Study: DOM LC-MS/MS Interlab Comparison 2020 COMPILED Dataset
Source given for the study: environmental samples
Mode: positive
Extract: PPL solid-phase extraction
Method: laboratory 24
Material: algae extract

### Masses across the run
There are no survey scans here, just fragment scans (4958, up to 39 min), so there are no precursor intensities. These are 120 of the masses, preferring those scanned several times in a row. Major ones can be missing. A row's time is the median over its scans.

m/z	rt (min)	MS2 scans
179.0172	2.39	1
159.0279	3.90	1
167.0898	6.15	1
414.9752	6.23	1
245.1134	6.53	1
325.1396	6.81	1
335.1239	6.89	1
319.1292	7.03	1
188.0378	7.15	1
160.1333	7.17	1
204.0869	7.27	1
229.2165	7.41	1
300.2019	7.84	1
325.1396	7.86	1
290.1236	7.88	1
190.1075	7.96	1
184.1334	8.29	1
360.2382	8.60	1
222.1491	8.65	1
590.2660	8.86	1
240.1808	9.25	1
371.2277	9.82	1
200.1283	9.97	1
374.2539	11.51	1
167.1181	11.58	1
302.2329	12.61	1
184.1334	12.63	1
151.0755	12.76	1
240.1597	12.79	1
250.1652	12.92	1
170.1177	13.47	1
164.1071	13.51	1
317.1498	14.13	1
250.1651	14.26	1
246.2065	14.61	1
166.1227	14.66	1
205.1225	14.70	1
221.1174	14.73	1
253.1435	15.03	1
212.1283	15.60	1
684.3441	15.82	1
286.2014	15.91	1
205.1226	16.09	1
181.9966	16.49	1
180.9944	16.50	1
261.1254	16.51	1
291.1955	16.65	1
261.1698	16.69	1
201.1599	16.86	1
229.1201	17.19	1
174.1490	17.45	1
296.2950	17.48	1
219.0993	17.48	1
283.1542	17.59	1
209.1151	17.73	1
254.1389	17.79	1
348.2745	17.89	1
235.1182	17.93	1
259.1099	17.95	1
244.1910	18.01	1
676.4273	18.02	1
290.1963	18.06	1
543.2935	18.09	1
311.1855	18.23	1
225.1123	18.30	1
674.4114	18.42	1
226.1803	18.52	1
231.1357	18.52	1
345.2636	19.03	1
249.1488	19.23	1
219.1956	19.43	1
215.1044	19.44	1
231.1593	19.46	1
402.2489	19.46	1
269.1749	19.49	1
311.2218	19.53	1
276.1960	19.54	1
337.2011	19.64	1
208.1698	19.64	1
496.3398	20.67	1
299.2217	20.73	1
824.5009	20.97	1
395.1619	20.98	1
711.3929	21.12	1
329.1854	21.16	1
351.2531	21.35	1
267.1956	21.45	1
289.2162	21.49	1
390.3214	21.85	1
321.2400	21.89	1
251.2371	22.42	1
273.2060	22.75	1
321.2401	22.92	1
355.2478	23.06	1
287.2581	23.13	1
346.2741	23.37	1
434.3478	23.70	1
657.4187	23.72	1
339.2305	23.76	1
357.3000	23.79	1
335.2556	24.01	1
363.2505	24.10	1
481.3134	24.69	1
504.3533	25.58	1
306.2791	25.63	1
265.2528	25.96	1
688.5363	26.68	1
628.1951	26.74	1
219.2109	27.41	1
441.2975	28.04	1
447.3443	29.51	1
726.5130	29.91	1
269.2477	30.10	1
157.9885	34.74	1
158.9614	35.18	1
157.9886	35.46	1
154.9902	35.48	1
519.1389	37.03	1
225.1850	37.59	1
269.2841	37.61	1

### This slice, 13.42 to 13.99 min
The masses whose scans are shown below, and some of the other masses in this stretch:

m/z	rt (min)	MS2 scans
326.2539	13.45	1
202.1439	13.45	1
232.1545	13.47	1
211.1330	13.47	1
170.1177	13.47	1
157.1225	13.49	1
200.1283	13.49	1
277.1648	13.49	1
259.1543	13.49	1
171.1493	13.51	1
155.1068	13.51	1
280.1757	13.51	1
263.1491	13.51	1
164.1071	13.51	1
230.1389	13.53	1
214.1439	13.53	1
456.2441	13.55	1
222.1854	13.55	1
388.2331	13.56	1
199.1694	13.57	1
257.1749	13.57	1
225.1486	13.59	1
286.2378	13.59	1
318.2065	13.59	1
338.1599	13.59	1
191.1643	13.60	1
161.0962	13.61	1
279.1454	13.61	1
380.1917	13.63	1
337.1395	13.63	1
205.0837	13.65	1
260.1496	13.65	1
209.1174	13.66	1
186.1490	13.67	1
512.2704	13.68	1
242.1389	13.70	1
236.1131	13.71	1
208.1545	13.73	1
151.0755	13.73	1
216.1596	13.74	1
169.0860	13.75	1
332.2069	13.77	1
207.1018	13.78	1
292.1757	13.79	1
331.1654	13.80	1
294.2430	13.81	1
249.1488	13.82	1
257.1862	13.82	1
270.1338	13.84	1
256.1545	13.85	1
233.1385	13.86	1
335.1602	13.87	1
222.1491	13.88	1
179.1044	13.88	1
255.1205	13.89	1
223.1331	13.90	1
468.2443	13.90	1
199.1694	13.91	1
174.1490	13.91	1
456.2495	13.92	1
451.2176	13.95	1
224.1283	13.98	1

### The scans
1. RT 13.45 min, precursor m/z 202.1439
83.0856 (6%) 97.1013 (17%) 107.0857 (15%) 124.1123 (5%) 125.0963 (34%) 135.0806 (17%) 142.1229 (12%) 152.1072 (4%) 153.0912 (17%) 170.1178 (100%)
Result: Composition C10H20NO3+; not identified further.
Annotated peaks: 83.0856: C6H11+; 97.1013: C7H13+; 107.0857: C8H11+; 124.1123: C8H14N+ (loss of C2H6O3); 125.0963: C8H13O+ (loss of C2H7NO2); 135.0806: C9H11O+; 142.1229: C8H16NO+ (loss of C2H4O2); 152.1072: C9H14NO+; 153.0912: C9H13O2+; 170.1178: C9H16NO2+ (loss of CH4O)

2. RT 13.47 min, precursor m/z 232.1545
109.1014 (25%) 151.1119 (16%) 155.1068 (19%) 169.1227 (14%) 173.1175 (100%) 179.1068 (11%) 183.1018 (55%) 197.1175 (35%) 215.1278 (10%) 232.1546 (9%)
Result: Composition C11H22NO4+; not identified further.
Annotated peaks: 109.1014: C8H13+; 151.1119: C10H15O+; 155.1068: C9H15O2+ (loss of C2H7NO2); 169.1227: C10H17O2+ (loss of CH5NO2); 173.1175: C9H17O3+ (loss of C2H5NO); 179.1068: C11H15O2+ (loss of 2 H2O + NH3); 183.1018: C10H15O3+; 197.1175: C11H17O3+ (loss of H2O + NH3); 215.1278: C11H19O4+ (loss of NH3); 232.1546: C11H22NO4+ precursor

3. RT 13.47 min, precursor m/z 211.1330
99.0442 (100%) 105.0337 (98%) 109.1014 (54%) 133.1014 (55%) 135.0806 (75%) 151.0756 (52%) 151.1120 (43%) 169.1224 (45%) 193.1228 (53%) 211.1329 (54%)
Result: Composition C12H19O3+; not identified further.
Annotated peaks: 99.0442: C5H7O2+; 105.0337: C7H5O+; 109.1014: C8H13+; 133.1014: C10H13+ (loss of C2H6O3); 135.0806: C9H11O+ (loss of C3H8O2); 151.0756: C9H11O2+ (loss of C3H8O); 151.1120: C10H15O+ (loss of C2H4O2); 169.1224: C10H17O2+ (loss of C2H2O); 193.1228: C12H17O2+ (loss of H2O); 211.1329: C12H19O3+ precursor

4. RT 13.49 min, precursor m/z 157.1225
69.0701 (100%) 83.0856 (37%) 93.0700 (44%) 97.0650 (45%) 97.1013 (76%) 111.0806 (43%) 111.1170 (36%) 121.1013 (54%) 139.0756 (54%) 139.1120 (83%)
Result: Likely formula C9H16O2 ([M+H]+, ion C9H17O2+).
Candidates for C9H16O2 [M+H]+, with the chance of each: 0.03 Hept-trans-2-en-1-yl acetate, CCCCC=CCOC(C)=O; 0.03 hex-2-en-1-yl propanoate, CCCC=CCOC(=O)CC; 0.03 Delta-nonalactone, CCCCC1CCCC(=O)O1; 0.03 Allyl hexanoate, C=CCOC(=O)CCCCC; 0.88 something else
Annotated peaks: 69.0701: C5H9+ (loss of C4H8O2); 83.0856: C6H11+ (loss of C3H6O2); 93.0700: C7H9+; 97.0650: C6H9O+ (loss of C3H8O); 97.1013: C7H13+ (loss of C2H4O2); 111.0806: C7H11O+ (loss of C2H6O); 111.1170: C8H15+ (loss of CH2O2); 139.1120: C9H15O+ (loss of H2O)

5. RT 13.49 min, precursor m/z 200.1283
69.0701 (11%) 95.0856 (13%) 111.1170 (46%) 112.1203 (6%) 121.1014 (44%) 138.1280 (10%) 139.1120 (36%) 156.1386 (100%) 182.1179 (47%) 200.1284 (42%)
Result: Composition C10H18NO3+; not identified further.
Annotated peaks: 69.0701: C5H9+; 95.0856: C7H11+; 111.1170: C8H15+ (loss of C2H3NO3); 138.1280: C9H16N+ (loss of CH2O3); 139.1120: C9H15O+ (loss of CH3NO2); 156.1386: C9H18NO+ (loss of CO2); 182.1179: C10H16NO2+ (loss of H2O); 200.1284: C10H18NO3+ precursor

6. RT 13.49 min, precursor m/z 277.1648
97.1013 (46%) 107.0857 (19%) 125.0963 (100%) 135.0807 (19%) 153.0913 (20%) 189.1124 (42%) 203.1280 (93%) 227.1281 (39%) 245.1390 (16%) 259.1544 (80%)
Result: Likely formula C13H24O6 ([M+H]+, ion C13H25O6+).
Candidates for C13H24O6 [M+H]+, with the chance of each: 0.14 9-O-(2,3-dihydroxypropyl) 1-O-methyl nonanedioate, COC(=O)CCCCCCCC(=O)OCC(O)CO (in silico); 0.86 something else
Annotated peaks: 97.1013: C7H13+; 107.0857: C8H11+; 125.0963: C8H13O+; 135.0807: C9H11O+; 189.1124: C9H17O4+ (loss of C4H8O2); 203.1280: C10H19O4+ (loss of C3H6O2); 227.1281: C12H19O4+; 245.1390: C12H21O5+ (loss of CH4O); 259.1544: C13H23O5+ (loss of H2O)

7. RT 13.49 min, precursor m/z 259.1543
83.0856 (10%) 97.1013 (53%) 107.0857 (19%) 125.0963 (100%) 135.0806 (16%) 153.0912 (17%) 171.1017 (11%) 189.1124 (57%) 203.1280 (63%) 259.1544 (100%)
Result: Likely formula C13H22O5 ([M+H]+, ion C13H23O5+). Likely class: Fatty Acyls.
Candidates for C13H22O5 [M+H]+, with the chance of each: 0.05 COC(=O)CCCCCCCC(=O)OCC1CO1 (in silico); 0.04 9-[(3-methyloxiran-2-yl)methoxy]-9-oxononanoic acid, CC1OC1COC(=O)CCCCCCCC(=O)O; 0.03 10-(oxiran-2-ylmethoxy)-10-oxodecanoic acid, O=C(O)CCCCCCCCC(=O)OCC1CO1; 0.88 something else
Annotated peaks: 83.0856: C6H11+; 97.1013: C7H13+; 107.0857: C8H11+; 125.0963: C8H13O+; 135.0806: C9H11O+; 153.0912: C9H13O2+; 171.1017: C9H15O3+ (loss of C4H8O2); 189.1124: C9H17O4+ (loss of C4H6O); 203.1280: C10H19O4+ (loss of C3H4O); 259.1544: C13H23O5+ precursor

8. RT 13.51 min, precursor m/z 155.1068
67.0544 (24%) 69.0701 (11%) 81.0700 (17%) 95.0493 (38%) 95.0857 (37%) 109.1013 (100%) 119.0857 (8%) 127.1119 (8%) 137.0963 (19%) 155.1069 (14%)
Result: Composition C9H15O2+; not identified further. Possibly formed in the source.
Annotated peaks: 67.0544: C5H7+ (loss of C4H8O2); 69.0701: C5H9+ (loss of C4H6O2); 81.0700: C6H9+ (loss of C3H6O2); 95.0493: C6H7O+ (loss of C3H8O); 95.0857: C7H11+ (loss of C2H4O2); 109.1013: C8H13+ (loss of CH2O2); 119.0857: C9H11+ (loss of 2 H2O); 127.1119: C8H15O+ (loss of CO); 137.0963: C9H13O+ (loss of H2O); 155.1069: C9H15O2+ precursor

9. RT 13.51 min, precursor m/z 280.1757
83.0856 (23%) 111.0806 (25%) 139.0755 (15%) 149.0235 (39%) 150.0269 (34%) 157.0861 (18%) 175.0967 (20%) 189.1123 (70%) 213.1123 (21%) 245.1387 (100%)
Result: Likely formula C12H22O6 ([M+NH4]+, ion C12H26NO6+).
Annotated peaks: 83.0856: C6H11+; 111.0806: C7H11O+; 139.0755: C8H11O2+; 175.0967: C8H15O4+; 189.1123: C9H17O4+ (loss of C3H9NO2); 213.1123: C11H17O4+; 245.1387: C12H21O5+ (loss of H2O + NH3)

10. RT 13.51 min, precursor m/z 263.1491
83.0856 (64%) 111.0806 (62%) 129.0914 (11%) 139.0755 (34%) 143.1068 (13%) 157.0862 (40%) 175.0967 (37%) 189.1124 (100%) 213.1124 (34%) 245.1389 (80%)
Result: Appears at about the same time as scan 9, and together they fit one molecule, C12H22O6, as [M+NH4]+ there and [M+H]+ here. So this ion is probably C12H23O6+.
Annotated peaks: 83.0856: C6H11+; 111.0806: C7H11O+; 129.0914: C7H13O2+; 139.0755: C8H11O2+; 143.1068: C8H15O2+; 157.0862: C8H13O3+; 175.0967: C8H15O4+ (loss of C4H8O2); 189.1124: C9H17O4+ (loss of C3H6O2); 213.1124: C11H17O4+; 245.1389: C12H21O5+ (loss of H2O)

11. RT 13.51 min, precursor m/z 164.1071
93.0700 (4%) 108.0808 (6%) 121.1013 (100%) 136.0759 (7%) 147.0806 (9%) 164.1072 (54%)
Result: Composition C10H14NO+; not identified further. Likely class: Benzene and substituted derivatives.
Annotated peaks: 93.0700: C7H9+ (loss of C3H5NO); 108.0808: C7H10N+ (loss of C3H4O); 136.0759: C8H10NO+ (loss of C2H4); 147.0806: C10H11O+ (loss of NH3); 164.1072: C10H14NO+ precursor

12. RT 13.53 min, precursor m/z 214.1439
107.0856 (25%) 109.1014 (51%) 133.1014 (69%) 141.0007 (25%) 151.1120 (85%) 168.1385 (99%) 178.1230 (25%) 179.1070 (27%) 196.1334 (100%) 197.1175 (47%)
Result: Likely formula C11H19NO3 ([M+H]+, ion C11H20NO3+).
Annotated peaks: 107.0856: C8H11+; 109.1014: C8H13+; 133.1014: C10H13+; 151.1120: C10H15O+ (loss of CH5NO2); 168.1385: C10H18NO+ (loss of CH2O2); 178.1230: C11H16NO+ (loss of 2 H2O); 179.1070: C11H15O2+ (loss of H2O + NH3); 196.1334: C11H18NO2+ (loss of H2O); 197.1175: C11H17O3+ (loss of NH3)

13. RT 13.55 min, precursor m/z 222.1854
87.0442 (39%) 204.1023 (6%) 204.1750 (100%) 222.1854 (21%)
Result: Likely formula C14H23NO ([M+H]+, ion C14H24NO+).
Annotated peaks: 204.1750: C14H22N+ (loss of H2O); 222.1854: C14H24NO+ precursor

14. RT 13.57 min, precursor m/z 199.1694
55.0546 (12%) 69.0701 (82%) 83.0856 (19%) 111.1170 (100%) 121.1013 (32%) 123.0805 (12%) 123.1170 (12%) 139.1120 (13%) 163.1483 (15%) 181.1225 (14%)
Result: Likely formula C12H22O2 ([M+H]+, ion C12H23O2+).
Candidates for C12H22O2 [M+H]+, with the chance of each: 0.16 5-Dodecanolide, CCCCCCCC1CCCC(=O)O1; 0.06 [(Z)-oct-4-enyl] 2-methylpropanoate, CCCC=CCCCOC(=O)C(C)C; 0.78 something else
Annotated peaks: 55.0546: C4H7+; 69.0701: C5H9+; 83.0856: C6H11+; 111.1170: C8H15+ (loss of C4H8O2); 123.1170: C9H15+ (loss of C3H8O2); 139.1120: C9H15O+ (loss of C3H8O); 163.1483: C12H19+ (loss of 2 H2O)

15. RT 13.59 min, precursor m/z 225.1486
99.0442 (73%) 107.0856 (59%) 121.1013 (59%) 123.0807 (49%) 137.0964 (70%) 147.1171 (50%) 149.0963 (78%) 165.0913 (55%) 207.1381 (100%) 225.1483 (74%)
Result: Precursor ion composition C13H21O3+; no structure assigned.
Annotated peaks: 99.0442: C5H7O2+; 107.0856: C8H11+; 123.0807: C8H11O+; 137.0964: C9H13O+ (loss of C4H8O2); 147.1171: C11H15+ (loss of C2H6O3); 149.0963: C10H13O+ (loss of C3H8O2); 165.0913: C10H13O2+ (loss of C3H8O); 207.1381: C13H19O2+ (loss of H2O); 225.1483: C13H21O3+ precursor

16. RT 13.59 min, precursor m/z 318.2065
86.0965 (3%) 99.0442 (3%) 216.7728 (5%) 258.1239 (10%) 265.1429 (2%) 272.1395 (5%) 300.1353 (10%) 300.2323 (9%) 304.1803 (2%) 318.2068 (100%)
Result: Small ions: 99.0442 C5H7O2+, 86.0965 C5H12N+. Formula: undetermined. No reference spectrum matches.

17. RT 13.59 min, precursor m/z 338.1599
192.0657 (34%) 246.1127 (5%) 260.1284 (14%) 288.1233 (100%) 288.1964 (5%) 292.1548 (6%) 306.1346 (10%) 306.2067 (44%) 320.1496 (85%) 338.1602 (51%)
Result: Likely formula C17H23NO6 ([M+H]+, ion C17H24NO6+).
Annotated peaks: 192.0657: C10H10NO3+; 246.1127: C14H16NO3+ (loss of C3H8O3); 260.1284: C15H18NO3+ (loss of C2H6O3); 288.1233: C16H18NO4+; 292.1548: C16H22NO4+ (loss of CH2O2); 306.1346: C16H20NO5+ (loss of CH4O); 320.1496: C17H22NO5+ (loss of H2O); 338.1602: C17H24NO6+ precursor

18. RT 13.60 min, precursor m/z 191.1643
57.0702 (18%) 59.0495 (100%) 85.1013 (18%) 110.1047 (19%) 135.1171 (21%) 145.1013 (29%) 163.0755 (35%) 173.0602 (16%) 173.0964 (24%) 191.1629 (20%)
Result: Likely formula C10H22O3 ([M+H]+, ion C10H23O3+).

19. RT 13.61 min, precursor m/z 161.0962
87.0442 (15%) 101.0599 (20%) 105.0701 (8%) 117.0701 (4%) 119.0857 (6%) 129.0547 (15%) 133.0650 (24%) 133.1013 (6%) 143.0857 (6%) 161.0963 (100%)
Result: Composition C11H13O+; not identified further.
Annotated peaks: 105.0701: C8H9+ (loss of C3H4O); 117.0701: C9H9+ (loss of C2H4O); 119.0857: C9H11+ (loss of C2H2O); 133.0650: C9H9O+ (loss of C2H4); 133.1013: C10H13+ (loss of CO); 143.0857: C11H11+ (loss of H2O); 161.0963: C11H13O+ precursor

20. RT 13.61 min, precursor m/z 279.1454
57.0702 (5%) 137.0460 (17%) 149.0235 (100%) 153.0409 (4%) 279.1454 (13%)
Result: Candidate ion formulas, none certain: C13H19N4O3+, score 0.84. The first would be C13H18N4O3 as [M+H]+. Assuming C13H19N4O3+: fragment formulas: 153.0409 C5H5N4O2+, 149.0235 C8H5O3+, 137.0460 C5H5N4O+, 57.0702 C4H9+. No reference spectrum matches.

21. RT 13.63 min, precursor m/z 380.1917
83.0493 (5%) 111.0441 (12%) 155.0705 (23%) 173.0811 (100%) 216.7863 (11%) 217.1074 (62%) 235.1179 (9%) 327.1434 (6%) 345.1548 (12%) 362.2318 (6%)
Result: [M+NH4]+ of C16H26O9, probably O=C(O)CCCCC(=O)OCCOCCOC(=O)CCCCC(=O)O.
Candidates for C16H26O9 [M+NH4]+, with the chance of each: 0.76 O=C(O)CCCCC(=O)OCCOCCOC(=O)CCCCC(=O)O; 0.24 something else
Annotated peaks: 83.0493: C5H7O+; 111.0441: C6H7O2+; 155.0705: C8H11O3+; 173.0811: C8H13O4+ (*CCOC(=O)CCCCC(=O)O); 217.1074: C10H17O5+ (*CCOCCOC(=O)CCCCC(=O)O); 235.1179: C10H19O6+ (*OCCOCCOC(=O)CCCCC(=O)O); 327.1434: C16H23O7+ (loss of 2 H2O + NH3); 345.1548: C16H25O8+ (loss of H2O + NH3)

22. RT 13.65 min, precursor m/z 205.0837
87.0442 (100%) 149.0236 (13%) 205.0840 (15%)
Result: Likely formula C10H14O3 ([M+Na]+, ion C10H14NaO3+). Another ion of the same compound would help confirm this.
Annotated peaks: 87.0442: C4H7O2+; 205.0840: C10H14NaO3+ precursor

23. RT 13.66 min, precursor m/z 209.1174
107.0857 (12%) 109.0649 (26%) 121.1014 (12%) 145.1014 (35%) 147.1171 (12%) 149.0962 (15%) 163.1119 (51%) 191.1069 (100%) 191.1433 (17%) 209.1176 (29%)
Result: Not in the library, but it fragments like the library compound (CC(C(=O)O)=C1CCC2(C)CCC(=O)C(C)C2C1=O) offset by -56.0262 = -C3H4O. Ion C12H17O3+, neutral C12H16O3. Treat the relationship as a lead only.
Annotated peaks: 107.0857: C8H11+; 109.0649: C7H9O+; 145.1014: C11H13+ (loss of CH2O2 + H2O); 147.1171: C11H15+ (loss of CH2O3); 149.0962: C10H13O+ (loss of C2H4O2); 163.1119: C11H15O+ (loss of CH2O2); 191.1069: C12H15O2+ (loss of H2O); 209.1176: C12H17O3+ precursor

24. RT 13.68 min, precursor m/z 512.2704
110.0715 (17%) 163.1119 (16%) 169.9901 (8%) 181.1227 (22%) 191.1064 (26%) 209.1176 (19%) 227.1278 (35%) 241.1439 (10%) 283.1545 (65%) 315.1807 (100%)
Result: Likely formula C22H38O12 ([M+NH4]+, ion C22H42NO12+).
Annotated peaks: 163.1119: C11H15O+; 181.1227: C11H17O2+; 191.1064: C12H15O2+; 209.1176: C12H17O3+; 227.1278: C12H19O4+; 241.1439: C13H21O4+; 315.1807: C16H27O6+

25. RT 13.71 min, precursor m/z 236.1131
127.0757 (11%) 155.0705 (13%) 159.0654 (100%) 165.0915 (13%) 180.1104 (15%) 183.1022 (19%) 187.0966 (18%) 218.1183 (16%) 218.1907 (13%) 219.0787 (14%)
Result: Best ion formula, uncertain: C9H18NO6+.
Candidates for C9H14O6 [M+NH4]+, with the chance of each: 0.25 triacetin, CC(=O)OCC(COC(C)=O)OC(C)=O; 0.75 something else
Annotated peaks: 127.0757: C7H11O2+; 155.0705: C8H11O3+; 159.0654: C7H11O4+ (loss of C2H7NO2)

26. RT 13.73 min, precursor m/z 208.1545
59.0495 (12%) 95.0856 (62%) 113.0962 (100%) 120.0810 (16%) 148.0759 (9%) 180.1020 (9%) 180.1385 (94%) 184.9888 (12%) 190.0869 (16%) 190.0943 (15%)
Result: Composition C9H22NO4+; not identified further.
Annotated peaks: 59.0495: C3H7O+; 95.0856: C7H11+; 113.0962: C7H13O+

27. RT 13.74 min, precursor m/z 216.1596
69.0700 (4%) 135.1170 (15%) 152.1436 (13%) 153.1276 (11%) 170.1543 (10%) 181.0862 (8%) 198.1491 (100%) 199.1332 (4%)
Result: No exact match. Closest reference: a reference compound, CCCC(C)CC(CN)CC(=O)O ([M+H]+ 188.1645), shifted by +27.9949 (+CO). Formula C11H21NO3, [M+H]+. The formula is firmer than the structure.
Annotated peaks: 69.0700: C5H9+; 135.1170: C10H15+; 152.1436: C10H18N+ (loss of CH2O2 + H2O); 153.1276: C10H17O+ (loss of CH5NO2); 170.1543: C10H20NO+ (loss of CH2O2); 198.1491: C11H20NO2+ (loss of H2O); 199.1332: C11H19O3+ (loss of NH3)

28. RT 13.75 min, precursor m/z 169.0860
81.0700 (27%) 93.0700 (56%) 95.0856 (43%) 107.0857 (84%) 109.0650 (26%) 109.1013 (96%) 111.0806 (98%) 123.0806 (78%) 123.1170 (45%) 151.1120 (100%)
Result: Composition C9H13O3+; not identified further.
Annotated peaks: 81.0700: C6H9+ (loss of C3H4O3); 93.0700: C7H9+ (loss of C2H4O3); 95.0856: C7H11+ (loss of C2H2O3); 107.0857: C8H11+ (loss of CH2O3); 109.0650: C7H9O+ (loss of C2H4O2); 111.0806: C7H11O+ (loss of C2H2O2); 123.0806: C8H11O+ (loss of CH2O2)

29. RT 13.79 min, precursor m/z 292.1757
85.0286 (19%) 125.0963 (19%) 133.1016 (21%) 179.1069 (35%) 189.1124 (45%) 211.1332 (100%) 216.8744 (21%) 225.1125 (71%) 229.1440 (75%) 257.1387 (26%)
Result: Likely formula C13H22O6 ([M+NH4]+, ion C13H26NO6+).
Annotated peaks: 85.0286: C4H5O2+; 125.0963: C8H13O+; 133.1016: C10H13+; 179.1069: C11H15O2+; 189.1124: C9H17O4+; 211.1332: C12H19O3+; 225.1125: C12H17O4+; 229.1440: C12H21O4+ (loss of CH5NO2); 257.1387: C13H21O5+ (loss of H2O + NH3)

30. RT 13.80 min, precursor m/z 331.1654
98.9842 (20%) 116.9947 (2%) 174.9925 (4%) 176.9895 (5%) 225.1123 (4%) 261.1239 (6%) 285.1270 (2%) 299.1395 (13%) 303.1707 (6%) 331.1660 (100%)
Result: Precursor loses CO to 303.1707, CH4O to 299.1395. Formula: undetermined. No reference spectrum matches.

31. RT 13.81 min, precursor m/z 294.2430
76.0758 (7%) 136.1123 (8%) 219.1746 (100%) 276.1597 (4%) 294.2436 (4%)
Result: Composition C18H32NO2+; not identified further.
Annotated peaks: 76.0758: C3H10NO+; 136.1123: C9H14N+; 219.1746: C15H23O+ (loss of C3H9NO); 294.2436: C18H32NO2+ precursor

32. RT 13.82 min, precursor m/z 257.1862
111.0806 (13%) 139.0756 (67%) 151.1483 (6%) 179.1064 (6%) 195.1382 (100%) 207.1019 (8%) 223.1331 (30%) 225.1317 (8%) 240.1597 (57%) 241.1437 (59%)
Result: Likely formula C13H21NO3 ([M+NH4]+, ion C13H25N2O3+).
Annotated peaks: 111.0806: C7H11O+; 139.0756: C8H11O2+; 151.1483: C11H19+; 179.1064: C11H15O2+; 195.1382: C12H19O2+ (loss of CH6N2O); 240.1597: C13H22NO3+ (loss of NH3)

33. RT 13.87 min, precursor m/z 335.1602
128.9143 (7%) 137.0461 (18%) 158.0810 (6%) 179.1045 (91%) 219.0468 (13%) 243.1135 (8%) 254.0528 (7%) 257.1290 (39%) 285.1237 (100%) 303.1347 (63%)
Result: Precursor loses CH4O to 303.1347. Small ions: 158.0810 C7H12NO3+, 137.0461 C5H5N4O+. Formula: undetermined. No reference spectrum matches.

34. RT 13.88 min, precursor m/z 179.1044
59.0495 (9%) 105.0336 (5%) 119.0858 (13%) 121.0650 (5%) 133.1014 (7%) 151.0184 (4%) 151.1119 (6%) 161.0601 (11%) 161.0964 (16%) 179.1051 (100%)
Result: Composition C9H16NaO2+; not identified further. Another ion of the same compound would help confirm this.

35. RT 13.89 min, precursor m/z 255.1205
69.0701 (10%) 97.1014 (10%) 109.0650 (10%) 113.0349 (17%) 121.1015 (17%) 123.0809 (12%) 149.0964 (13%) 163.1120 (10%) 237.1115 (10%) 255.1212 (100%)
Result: Likely formula C11H20O5 ([M+Na]+, ion C11H20NaO5+). Another ion of the same compound would help confirm this.
Annotated peaks: 69.0701: C5H9+; 97.1014: C7H13+; 109.0650: C7H9O+; 123.0809: C8H11O+; 149.0964: C10H13O+; 163.1120: C11H15O+; 255.1212: C11H20NaO5+ precursor

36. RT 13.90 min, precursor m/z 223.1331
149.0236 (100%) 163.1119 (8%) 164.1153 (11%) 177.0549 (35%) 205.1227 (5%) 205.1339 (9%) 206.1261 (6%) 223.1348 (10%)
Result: Likely formula C13H18O3 ([M+H]+, ion C13H19O3+). Some main peaks are unassigned, so the spectrum may be mixed.

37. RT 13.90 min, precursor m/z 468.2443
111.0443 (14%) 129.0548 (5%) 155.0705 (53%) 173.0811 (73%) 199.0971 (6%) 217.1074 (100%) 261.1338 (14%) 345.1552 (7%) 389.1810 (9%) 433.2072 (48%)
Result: Likely formula C20H34O11 ([M+NH4]+, ion C20H38NO11+).
Candidates for C20H34O11 [M+NH4]+, with the chance of each: 0.07 O=C(O)CCCCC(=O)OCCOCCOCCOCCOC(=O)CCCCC(=O)O; 0.05 O=C(CCCCC(=O)OCCOCCOC(=O)CCCCC(=O)OCCO)OCCO (in silico); 0.88 something else
Annotated peaks: 111.0443: C6H7O2+; 129.0548: C6H9O3+; 155.0705: C8H11O3+; 173.0811: C8H13O4+; 199.0971: C10H15O4+; 217.1074: C10H17O5+; 261.1338: C12H21O6+; 389.1810: C18H29O9+; 433.2072: C20H33O10+ (loss of H2O + NH3)

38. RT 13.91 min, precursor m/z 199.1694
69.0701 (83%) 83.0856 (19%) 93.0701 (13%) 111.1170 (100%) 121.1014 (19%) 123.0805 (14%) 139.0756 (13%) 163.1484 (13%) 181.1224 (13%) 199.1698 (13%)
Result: Likely formula C12H22O2 ([M+H]+, ion C12H23O2+).
Candidates for C12H22O2 [M+H]+, with the chance of each: 0.16 5-Dodecanolide, CCCCCCCC1CCCC(=O)O1; 0.04 [(E)-6-methylhept-4-enyl] 2-methylpropanoate, CC(C)C=CCCCOC(=O)C(C)C; 0.03 CCCCC=CCCOC(=O)C(C)C (in silico); 0.77 something else
Annotated peaks: 69.0701: C5H9+; 83.0856: C6H11+; 93.0701: C7H9+; 111.1170: C8H15+ (loss of C4H8O2); 163.1484: C12H19+ (loss of 2 H2O); 199.1698: C12H23O2+ precursor

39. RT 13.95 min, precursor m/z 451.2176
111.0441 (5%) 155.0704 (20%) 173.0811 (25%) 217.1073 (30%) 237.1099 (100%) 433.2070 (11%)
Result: Elutes with scan 37, and together they fit one molecule, C20H34O11, as [M+NH4]+ there and [M+H]+ here. That would make the ion C20H35O11+.

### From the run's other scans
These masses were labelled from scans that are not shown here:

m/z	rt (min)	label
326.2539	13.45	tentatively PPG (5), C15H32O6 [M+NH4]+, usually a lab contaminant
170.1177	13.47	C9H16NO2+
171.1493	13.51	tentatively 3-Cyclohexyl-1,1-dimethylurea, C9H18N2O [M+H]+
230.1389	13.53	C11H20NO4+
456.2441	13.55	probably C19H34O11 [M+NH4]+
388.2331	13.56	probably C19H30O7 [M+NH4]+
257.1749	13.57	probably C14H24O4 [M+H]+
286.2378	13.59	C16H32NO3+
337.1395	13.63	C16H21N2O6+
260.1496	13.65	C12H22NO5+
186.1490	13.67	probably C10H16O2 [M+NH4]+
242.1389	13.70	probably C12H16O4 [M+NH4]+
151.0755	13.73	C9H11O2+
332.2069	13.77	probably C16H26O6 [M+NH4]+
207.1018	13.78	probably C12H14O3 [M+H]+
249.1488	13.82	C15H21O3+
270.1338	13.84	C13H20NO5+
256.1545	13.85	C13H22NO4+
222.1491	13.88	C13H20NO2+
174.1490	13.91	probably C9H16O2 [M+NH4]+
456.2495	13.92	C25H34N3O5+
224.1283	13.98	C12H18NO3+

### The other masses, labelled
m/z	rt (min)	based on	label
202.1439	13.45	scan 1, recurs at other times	C10H20NO3+ (perhaps background, or a peak's tail)
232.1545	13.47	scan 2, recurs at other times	C11H22NO4+ (perhaps background, or a peak's tail)
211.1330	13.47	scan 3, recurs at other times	C12H19O3+ (perhaps background, or a peak's tail)
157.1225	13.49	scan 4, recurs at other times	probably C9H16O2 [M+H]+ (perhaps background, or a peak's tail)
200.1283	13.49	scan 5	C10H18NO3+
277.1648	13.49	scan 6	probably C13H24O6 [M+H]+
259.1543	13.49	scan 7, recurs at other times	probably C13H22O5 [M+H]+ (perhaps background, or a peak's tail)
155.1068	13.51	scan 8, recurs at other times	C9H15O2+ (perhaps background, or a peak's tail)
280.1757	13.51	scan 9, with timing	probably [M+NH4]+ of the molecule that gives 263.1491 (C12H22O6)
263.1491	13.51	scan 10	probably C12H22O6 [M+H]+
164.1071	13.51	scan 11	C10H14NO+
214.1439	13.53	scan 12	probably C11H19NO3 [M+H]+
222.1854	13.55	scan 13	probably C14H23NO [M+H]+
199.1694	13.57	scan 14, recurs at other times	probably C12H22O2 [M+H]+ (perhaps background, or a peak's tail)
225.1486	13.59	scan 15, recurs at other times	C13H21O3+ (perhaps background, or a peak's tail)
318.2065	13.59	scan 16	unassigned
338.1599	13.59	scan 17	probably C17H23NO6 [M+H]+
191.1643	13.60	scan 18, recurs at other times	probably C10H22O3 [M+H]+ (perhaps background, or a peak's tail)
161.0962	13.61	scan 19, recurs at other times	C11H13O+ (perhaps background, or a peak's tail)
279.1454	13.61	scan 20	unassigned
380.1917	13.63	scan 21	likely O=C(O)CCCCC(=O)OCCOCCOC(=O)CCCCC(=O)O, C16H26O9 [M+NH4]+, usually a lab contaminant
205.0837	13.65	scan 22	probably C10H14O3 [M+Na]+
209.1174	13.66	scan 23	C12H17O3+
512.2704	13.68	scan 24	probably C22H38O12 [M+NH4]+
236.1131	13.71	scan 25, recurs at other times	tentatively C9H18NO6+ (perhaps background, or a peak's tail)
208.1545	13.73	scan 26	C9H22NO4+
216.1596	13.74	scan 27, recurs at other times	probably C11H21NO3 [M+H]+ (perhaps background, or a peak's tail)
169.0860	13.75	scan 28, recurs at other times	C9H13O3+ (perhaps background, or a peak's tail)
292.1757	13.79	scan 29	probably C13H22O6 [M+NH4]+
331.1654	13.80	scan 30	unassigned
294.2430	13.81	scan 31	C18H32NO2+
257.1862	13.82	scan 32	probably C13H21NO3 [M+NH4]+
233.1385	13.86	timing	probably [M+H]+ of the molecule that gives 255.1205 (C11H20O5)
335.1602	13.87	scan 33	unassigned
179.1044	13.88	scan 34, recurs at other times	probably C9H16NaO2+ (perhaps background, or a peak's tail)
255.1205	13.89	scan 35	probably C11H20O5 [M+Na]+
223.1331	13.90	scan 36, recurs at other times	probably C13H18O3 [M+H]+ (the spectrum may be mixed) (perhaps background, or a peak's tail)
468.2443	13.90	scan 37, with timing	probably [M+NH4]+ of the molecule that gives 451.2176 (C20H34O11)
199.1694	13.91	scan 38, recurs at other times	probably C12H22O2 [M+H]+ (perhaps background, or a peak's tail)
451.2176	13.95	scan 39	probably C20H34O11 [M+H]+

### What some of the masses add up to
- At 13.51 min, 2 masses probably come from one molecule, C12H22O6: 263.1491 [M+H]+ and 280.1757 [M+NH4]+.
- At 13.89 min, 2 masses probably come from one molecule, C11H20O5: 255.1205 [M+Na]+ and 233.1385 [M+H]+.
- At 13.95 min, 2 masses probably come from one molecule, C20H34O11: 451.2176 [M+H]+ and 468.2443 [M+NH4]+.